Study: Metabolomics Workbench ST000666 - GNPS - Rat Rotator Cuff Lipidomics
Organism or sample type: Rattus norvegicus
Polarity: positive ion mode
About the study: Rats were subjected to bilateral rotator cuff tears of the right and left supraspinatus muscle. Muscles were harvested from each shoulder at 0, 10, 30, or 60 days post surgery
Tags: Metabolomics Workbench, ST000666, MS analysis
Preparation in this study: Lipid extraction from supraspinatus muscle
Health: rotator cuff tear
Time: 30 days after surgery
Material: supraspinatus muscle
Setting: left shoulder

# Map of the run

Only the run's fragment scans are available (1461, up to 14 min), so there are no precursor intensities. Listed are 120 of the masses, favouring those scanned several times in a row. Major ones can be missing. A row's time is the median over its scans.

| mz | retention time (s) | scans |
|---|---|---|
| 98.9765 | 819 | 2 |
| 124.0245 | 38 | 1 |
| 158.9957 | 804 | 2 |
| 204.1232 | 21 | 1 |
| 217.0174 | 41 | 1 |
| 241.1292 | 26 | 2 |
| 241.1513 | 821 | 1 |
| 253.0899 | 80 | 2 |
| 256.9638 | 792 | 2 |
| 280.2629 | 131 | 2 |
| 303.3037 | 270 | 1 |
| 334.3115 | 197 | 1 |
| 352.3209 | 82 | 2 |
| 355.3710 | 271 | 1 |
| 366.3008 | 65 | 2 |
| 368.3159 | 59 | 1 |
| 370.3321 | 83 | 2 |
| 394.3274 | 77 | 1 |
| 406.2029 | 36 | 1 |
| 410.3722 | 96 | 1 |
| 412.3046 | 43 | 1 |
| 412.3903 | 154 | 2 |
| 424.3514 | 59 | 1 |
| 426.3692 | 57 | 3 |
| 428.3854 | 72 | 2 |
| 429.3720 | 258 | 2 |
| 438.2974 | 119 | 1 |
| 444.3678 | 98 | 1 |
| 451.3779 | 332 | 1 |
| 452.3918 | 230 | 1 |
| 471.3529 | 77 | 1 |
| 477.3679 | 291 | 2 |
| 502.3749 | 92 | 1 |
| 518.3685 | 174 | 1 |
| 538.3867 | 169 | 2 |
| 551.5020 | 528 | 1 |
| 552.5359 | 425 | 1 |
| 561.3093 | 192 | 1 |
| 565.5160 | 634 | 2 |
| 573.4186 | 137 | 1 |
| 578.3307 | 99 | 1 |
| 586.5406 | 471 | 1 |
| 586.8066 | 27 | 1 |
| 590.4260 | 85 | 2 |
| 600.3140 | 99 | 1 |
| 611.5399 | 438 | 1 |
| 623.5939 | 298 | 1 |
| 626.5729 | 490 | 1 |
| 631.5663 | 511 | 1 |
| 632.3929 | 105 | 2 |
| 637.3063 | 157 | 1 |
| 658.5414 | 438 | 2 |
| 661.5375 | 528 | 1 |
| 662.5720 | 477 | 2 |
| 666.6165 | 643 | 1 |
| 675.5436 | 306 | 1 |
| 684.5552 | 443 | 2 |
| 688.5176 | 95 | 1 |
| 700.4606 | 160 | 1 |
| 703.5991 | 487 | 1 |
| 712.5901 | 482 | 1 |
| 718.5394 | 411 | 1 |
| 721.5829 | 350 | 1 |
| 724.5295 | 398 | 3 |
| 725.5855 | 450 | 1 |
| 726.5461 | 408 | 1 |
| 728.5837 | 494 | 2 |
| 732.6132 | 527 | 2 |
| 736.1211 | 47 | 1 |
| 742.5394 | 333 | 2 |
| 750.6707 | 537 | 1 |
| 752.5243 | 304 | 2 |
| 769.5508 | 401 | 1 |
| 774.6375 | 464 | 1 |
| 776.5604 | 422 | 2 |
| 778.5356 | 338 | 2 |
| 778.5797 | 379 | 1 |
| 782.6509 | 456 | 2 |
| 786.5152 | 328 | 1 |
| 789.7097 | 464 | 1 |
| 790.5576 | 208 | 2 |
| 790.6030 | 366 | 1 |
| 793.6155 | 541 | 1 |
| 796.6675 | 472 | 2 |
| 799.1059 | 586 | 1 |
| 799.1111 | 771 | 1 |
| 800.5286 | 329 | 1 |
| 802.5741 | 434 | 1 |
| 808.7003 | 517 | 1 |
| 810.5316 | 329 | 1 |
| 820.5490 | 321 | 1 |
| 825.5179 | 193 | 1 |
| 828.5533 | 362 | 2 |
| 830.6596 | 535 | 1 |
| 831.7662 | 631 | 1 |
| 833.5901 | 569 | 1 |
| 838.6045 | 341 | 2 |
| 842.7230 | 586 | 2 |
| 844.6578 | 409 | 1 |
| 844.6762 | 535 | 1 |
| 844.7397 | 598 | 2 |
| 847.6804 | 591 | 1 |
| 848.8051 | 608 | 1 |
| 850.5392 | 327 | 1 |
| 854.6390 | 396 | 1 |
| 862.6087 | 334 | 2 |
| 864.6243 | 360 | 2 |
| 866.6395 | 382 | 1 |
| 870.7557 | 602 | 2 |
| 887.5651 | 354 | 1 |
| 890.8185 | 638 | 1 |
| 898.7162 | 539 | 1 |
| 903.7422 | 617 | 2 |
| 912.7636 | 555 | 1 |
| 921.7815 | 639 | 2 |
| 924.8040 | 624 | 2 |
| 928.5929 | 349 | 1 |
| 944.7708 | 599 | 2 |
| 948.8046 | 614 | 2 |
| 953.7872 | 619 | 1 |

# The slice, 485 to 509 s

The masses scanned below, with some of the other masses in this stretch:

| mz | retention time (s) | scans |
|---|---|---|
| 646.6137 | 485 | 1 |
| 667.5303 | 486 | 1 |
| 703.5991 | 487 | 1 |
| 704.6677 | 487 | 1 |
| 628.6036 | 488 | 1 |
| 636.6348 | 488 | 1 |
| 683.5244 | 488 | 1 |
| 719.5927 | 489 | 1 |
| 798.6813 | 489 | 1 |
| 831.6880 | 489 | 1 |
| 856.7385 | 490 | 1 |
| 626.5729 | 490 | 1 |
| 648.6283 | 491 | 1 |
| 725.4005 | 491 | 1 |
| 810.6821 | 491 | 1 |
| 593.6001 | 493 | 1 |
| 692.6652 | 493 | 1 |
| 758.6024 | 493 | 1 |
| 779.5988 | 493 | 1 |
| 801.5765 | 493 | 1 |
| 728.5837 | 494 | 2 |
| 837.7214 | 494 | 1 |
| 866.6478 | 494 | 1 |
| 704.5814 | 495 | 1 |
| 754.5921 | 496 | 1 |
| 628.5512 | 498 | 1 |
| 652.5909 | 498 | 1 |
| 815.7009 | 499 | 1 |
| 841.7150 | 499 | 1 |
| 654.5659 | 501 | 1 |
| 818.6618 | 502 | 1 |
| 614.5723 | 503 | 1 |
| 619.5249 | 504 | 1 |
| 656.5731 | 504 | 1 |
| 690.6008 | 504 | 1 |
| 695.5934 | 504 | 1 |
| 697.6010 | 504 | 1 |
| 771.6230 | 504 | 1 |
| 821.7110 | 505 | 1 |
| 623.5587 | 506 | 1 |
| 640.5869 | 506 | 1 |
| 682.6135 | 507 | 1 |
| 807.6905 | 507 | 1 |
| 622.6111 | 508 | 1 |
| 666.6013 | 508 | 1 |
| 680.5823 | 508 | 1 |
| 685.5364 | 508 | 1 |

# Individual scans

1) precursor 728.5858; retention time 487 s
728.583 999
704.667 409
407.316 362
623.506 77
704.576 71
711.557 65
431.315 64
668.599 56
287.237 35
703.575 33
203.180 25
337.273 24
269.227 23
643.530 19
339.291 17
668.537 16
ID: Best ion formula, uncertain: C45H78NO6+. This scan alone may not settle the call. Estimated probability 0.88.
Fragment ions: 728.583 C45H78NO6+ (precursor); 711.557 C45H75O6+ (loss of NH3); 643.530 C41H71O5+ (loss of C4H7NO); 623.506 C41H67O4+ (loss of C4H11NO2); 431.315 C27H43O4+; 407.316 C25H43O4+; 339.291 C21H39O3+; 337.273 C21H37O3+; 287.237 C20H31O+; 269.227 C20H29+; 203.180 C15H23+

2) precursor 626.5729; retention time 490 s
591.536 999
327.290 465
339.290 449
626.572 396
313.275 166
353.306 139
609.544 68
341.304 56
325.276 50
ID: Fragments are those of a diacylglycerol. Mass fits DG 35:1, C38H72O5, as [M+NH4]+.
Fragment ions: 626.572 C38H76NO5+ (precursor); 609.544 C38H73O5+ (loss of NH3); 591.536 C38H71O4+ (loss of H2O + NH3); 353.306 C22H41O3+; 341.304 C21H41O3+; 339.290 C21H39O3+; 327.290 C20H39O3+; 325.276 C20H37O3+; 313.275 C19H37O3+

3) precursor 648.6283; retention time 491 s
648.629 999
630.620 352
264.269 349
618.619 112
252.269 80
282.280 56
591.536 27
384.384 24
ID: Fragments are those of a ceramide. Mass fits Cer 18:1;O2/24:1, C42H81NO3, as [M+H]+.
Fragment ions: 648.629 C42H82NO3+ (precursor); 630.620 C42H80NO2+ (loss of H2O); 618.619 C41H80NO2+ (loss of CH2O); 384.384 C24H50NO2+; 282.280 C18H36NO+; 264.269 C18H34N+; 252.269 C17H34N+

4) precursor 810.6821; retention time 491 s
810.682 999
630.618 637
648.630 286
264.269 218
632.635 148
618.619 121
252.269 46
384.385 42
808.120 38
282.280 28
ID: hexosylceramide; HexCer 18:1;O2/24:1; C48H91NO8; [M+H]+.
Fragment ions: 810.682 C48H92NO8+ (precursor); 648.630 C42H82NO3+ (loss of C6H10O5); 632.635 C42H82NO2+ (loss of C6H10O6); 630.618 C42H80NO2+ (loss of C6H12O6); 618.619 C41H80NO2+ (loss of C7H12O6); 384.385 C24H50NO2+; 282.280 C18H36NO+; 264.269 C18H34N+; 252.269 C17H34N+

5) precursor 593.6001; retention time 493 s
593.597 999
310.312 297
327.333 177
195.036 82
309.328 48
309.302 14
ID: [M+H]+ of C38H76N2O2; a weak lead is CCCCCCCCCCCCCCCCCC(=O)NCCNC(=O)CCCCCCCCCCCCCCCCC or something close to it. Estimated probability 0.52.
Fragment ions: 593.597 C38H77N2O2+ (precursor); 310.312 C20H40NO+; 309.328 C20H41N2+

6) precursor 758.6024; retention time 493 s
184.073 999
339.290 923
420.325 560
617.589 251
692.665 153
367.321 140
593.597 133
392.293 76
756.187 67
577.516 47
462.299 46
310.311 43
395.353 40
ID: The ion is C43H85NO7P+. Estimated probability 0.99.
Fragment ions: 617.589 C41H77O3+ (loss of C2H8NO4P); 462.299 C23H45NO6P+; 420.325 C22H47NO4P+; 395.353 C25H47O3+; 392.293 C20H43NO4P+; 367.321 C23H43O3+; 339.290 C21H39O3+; 310.311 C20H40NO+; 184.073 C5H15NO4P+

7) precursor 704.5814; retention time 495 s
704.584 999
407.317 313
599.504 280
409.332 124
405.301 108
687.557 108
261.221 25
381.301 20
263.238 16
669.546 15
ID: Level 3: TG 40:4 | C43H74O6 | [M+NH4]+.
Fragment ions: 704.584 C43H78NO6+ (precursor); 687.557 C43H75O6+ (loss of NH3); 669.546 C43H73O5+ (loss of H2O + NH3); 599.504 C39H67O4+ (loss of C4H11NO2); 409.332 C25H45O4+; 407.317 C25H43O4+; 405.301 C25H41O4+; 381.301 C23H41O4+; 263.238 C18H31O+; 261.221 C18H29O+

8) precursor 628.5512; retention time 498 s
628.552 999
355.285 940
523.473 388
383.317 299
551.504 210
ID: The ion is C37H74NO6+. Estimated probability 1.00.
Fragment ions: 628.552 C37H74NO6+ (precursor); 551.504 C35H67O4+ (loss of C2H7NO2); 523.473 C33H63O4+ (loss of C4H11NO2); 383.317 C23H43O4+; 355.285 C21H39O4+

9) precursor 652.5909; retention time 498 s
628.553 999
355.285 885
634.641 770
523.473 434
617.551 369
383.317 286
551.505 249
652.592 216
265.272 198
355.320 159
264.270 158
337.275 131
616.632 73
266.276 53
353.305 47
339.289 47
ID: The ion is C40H78NO5+. Estimated probability 0.96.
Fragment ions: 652.592 C40H78NO5+ (precursor); 617.551 C40H73O4+ (loss of H2O + NH3); 551.505 C35H67O4+ (loss of C5H11NO); 523.473 C33H63O4+ (loss of C7H15NO); 383.317 C23H43O4+; 355.320 C22H43O3+; 355.285 C21H39O4+; 353.305 C22H41O3+; 339.289 C21H39O3+; 337.275 C21H37O3+; 264.270 C18H34N+

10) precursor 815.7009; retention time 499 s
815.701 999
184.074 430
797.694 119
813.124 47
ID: sphingomyelin; SM 42:1;O2; C47H95N2O6P; [M+H]+.
Fragment ions: 815.701 C47H96N2O6P+ (precursor); 797.694 C47H94N2O5P+ (loss of H2O); 184.074 C5H15NO4P+

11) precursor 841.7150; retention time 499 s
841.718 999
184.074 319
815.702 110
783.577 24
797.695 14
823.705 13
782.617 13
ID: Fragments are those of a sphingomyelin. Mass fits SM 44:2;O2, C49H97N2O6P, as [M+H]+.
Fragment ions: 841.718 C49H98N2O6P+ (precursor); 823.705 C49H96N2O5P+ (loss of H2O); 815.702 C47H96N2O6P+ (loss of C2H2); 184.074 C5H15NO4P+

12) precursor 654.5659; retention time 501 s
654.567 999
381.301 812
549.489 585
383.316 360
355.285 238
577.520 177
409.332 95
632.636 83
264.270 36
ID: Lipid: TG 36:1 (C39H72O6, [M+NH4]+).
Fragment ions: 654.567 C39H76NO6+ (precursor); 577.520 C37H69O4+ (loss of C2H7NO2); 549.489 C35H65O4+ (loss of C4H11NO2); 409.332 C25H45O4+; 383.316 C23H43O4+; 381.301 C23H41O4+; 355.285 C21H39O4+; 264.270 C18H34N+

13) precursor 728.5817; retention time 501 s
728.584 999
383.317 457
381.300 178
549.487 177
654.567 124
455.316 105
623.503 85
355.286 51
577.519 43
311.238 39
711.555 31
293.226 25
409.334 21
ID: Ion C45H78NO6+, likely [M+NH4]+ of C45H74O6; structure open. This scan alone may not settle the call. Estimated probability 0.85.
Fragment ions: 728.584 C45H78NO6+ (precursor); 711.555 C45H75O6+ (loss of NH3); 623.503 C41H67O4+ (loss of C4H11NO2); 577.519 C37H69O4+ (loss of C8H9NO2); 549.487 C35H65O4+ (loss of C10H13NO2); 455.316 C29H43O4+; 383.317 C23H43O4+; 381.300 C23H41O4+; 355.286 C21H39O4+; 311.238 C22H31O+; 293.226 C22H29+

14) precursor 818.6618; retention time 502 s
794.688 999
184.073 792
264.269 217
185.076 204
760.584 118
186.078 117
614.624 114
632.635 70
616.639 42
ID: phosphatidylcholine; PC 38:0; C46H92NO8P; [M+H]+.
Fragment ions: 760.584 C42H83NO8P+ (loss of C4H10); 632.635 C42H82NO2+ (loss of C4H11O6P); 616.639 C42H82NO+; 614.624 C42H80NO+; 264.269 C18H34N+; 184.073 C5H15NO4P+

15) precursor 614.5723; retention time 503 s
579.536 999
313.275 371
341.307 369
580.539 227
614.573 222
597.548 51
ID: [M+NH4]+ of DG 16:0_18:0, C37H72O5 (rule-based lipid annotation).
Fragment ions: 614.573 C37H76NO5+ (precursor); 597.548 C37H73O5+ (loss of NH3); 579.536 C37H71O4+ (loss of H2O + NH3); 341.307 C21H41O3+; 313.275 C19H37O3+

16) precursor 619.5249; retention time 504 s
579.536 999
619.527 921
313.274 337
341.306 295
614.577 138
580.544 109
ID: Best ion formula, uncertain: C37H72NaO5+.
Fragment ions: 619.527 C37H72NaO5+ (precursor); 579.536 C37H71O4+ (loss of HNaO); 341.306 C21H41O3+; 313.274 C19H37O3+

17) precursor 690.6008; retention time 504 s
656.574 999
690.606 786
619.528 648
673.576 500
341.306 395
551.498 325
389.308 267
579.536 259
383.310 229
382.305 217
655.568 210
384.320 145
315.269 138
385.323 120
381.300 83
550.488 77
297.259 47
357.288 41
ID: Level 3: DG 18:0_22:4 | C43H76O5 | [M+NH4]+. Double-bond positions are not determined.
Fragment ions: 690.606 C43H80NO5+ (precursor); 673.576 C43H77O5+ (loss of NH3); 656.574 C43H76O4+•; 655.568 C43H75O4+ (loss of H2O + NH3); 619.528 C39H71O5+ (loss of C4H9N); 579.536 C37H71O4+ (loss of C6H9NO); 381.300 C23H41O4+; 341.306 C21H41O3+; 315.269 C22H35O+; 297.259 C22H33+

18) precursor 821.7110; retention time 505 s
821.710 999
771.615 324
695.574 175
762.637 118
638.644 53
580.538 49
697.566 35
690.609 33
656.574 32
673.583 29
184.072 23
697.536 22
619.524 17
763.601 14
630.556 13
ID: Best ion formula, uncertain: C46H98N2O7P+. This scan alone may not settle the call.

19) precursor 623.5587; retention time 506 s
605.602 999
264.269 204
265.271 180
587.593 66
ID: Best ion formula, uncertain: C39H75O5+. Some main peaks are unassigned, so the spectrum may be mixed.

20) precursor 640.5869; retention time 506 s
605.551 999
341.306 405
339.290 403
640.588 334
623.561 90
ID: [M+NH4]+ of DG 18:0_18:1, C39H74O5 (rule-based lipid annotation).
Fragment ions: 640.588 C39H78NO5+ (precursor); 623.561 C39H75O5+ (loss of NH3); 605.551 C39H73O4+ (loss of H2O + NH3); 341.306 C21H41O3+; 339.290 C21H39O3+

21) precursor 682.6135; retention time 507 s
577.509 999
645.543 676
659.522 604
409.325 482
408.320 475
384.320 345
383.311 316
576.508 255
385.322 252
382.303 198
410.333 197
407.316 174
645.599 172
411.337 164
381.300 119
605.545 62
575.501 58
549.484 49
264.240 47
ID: Best ion formula, uncertain: C45H80NO3+. The call may need more than this one scan. Some main peaks are unassigned, so the spectrum may be mixed.

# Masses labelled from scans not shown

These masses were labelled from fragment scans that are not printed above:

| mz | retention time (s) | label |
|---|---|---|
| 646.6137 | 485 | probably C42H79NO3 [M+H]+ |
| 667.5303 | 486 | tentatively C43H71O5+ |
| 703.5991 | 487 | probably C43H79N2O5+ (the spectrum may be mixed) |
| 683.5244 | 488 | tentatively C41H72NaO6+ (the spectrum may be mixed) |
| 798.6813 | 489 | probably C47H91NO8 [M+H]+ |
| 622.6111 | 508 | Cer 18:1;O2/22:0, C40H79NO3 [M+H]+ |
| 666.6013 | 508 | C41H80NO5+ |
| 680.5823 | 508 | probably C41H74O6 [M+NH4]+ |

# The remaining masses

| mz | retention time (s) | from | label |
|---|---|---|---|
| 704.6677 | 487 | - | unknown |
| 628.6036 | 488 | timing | probably [M+H-H2O]+ of the molecule that gives 646.6137 (C42H79NO3) |
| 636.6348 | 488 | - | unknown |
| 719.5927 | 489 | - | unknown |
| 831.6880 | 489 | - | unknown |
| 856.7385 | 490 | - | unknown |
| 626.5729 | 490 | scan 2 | DG 35:1, C38H72O5 [M+NH4]+ |
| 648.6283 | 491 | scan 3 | Cer 18:1;O2/24:1, C42H81NO3 [M+H]+ |
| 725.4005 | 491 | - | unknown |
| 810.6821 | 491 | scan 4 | HexCer 18:1;O2/24:1, C48H91NO8 [M+H]+ |
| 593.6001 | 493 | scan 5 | tentatively CCCCCCCCCCCCCCCCCC(=O)NCCNC(=O)CCCCCCCCCCCCCCCCC or an isomer, C38H76N2O2 [M+H]+, usually a lab contaminant |
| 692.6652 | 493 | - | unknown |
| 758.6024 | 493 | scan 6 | C43H85NO7P+ |
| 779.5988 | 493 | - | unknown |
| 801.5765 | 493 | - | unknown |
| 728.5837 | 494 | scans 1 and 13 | probably C45H74O6 [M+NH4]+ |
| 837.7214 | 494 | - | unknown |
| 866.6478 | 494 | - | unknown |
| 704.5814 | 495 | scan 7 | TG 40:4, C43H74O6 [M+NH4]+ |
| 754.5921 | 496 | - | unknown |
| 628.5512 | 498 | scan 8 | C37H74NO6+ |
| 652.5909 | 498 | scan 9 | C40H78NO5+ |
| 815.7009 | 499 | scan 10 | SM 42:1;O2, C47H95N2O6P [M+H]+ |
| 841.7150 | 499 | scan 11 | SM 44:2;O2, C49H97N2O6P [M+H]+ |
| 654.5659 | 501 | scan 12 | TG 36:1, C39H72O6 [M+NH4]+ |
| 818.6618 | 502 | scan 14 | PC 38:0, C46H92NO8P [M+H]+ |
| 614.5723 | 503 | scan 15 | DG 16:0_18:0, C37H72O5 [M+NH4]+ |
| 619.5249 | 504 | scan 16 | tentatively C37H72NaO5+ |
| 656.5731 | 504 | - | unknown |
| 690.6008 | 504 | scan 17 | DG 18:0_22:4, C43H76O5 [M+NH4]+ |
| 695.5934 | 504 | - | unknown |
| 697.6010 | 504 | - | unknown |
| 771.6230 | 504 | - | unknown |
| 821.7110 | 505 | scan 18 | tentatively C46H98N2O7P+ |
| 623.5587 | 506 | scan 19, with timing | probably [M+H]+ of the molecule that gives 640.5869 (DG 18:0_18:1) |
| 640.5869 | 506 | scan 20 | DG 18:0_18:1, C39H74O5 [M+NH4]+ |
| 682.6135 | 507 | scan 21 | tentatively C45H80NO3+ (the spectrum may be mixed) |
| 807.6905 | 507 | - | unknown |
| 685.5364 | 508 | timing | probably [M+Na]+ of the molecule that gives 680.5823 (C41H74O6) |

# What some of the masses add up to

- At 485 s, 2 masses probably come from one molecule, C42H79NO3: 646.6137 [M+H]+ and 628.6036 [M+H-H2O]+.
- At 506 s, 2 masses probably come from one molecule, DG 18:0_18:1 (C39H74O5): 640.5869 [M+NH4]+ and 623.5587 [M+H]+.
- At 508 s, 2 masses probably come from one molecule, C41H74O6: 680.5823 [M+NH4]+ and 685.5364 [M+Na]+.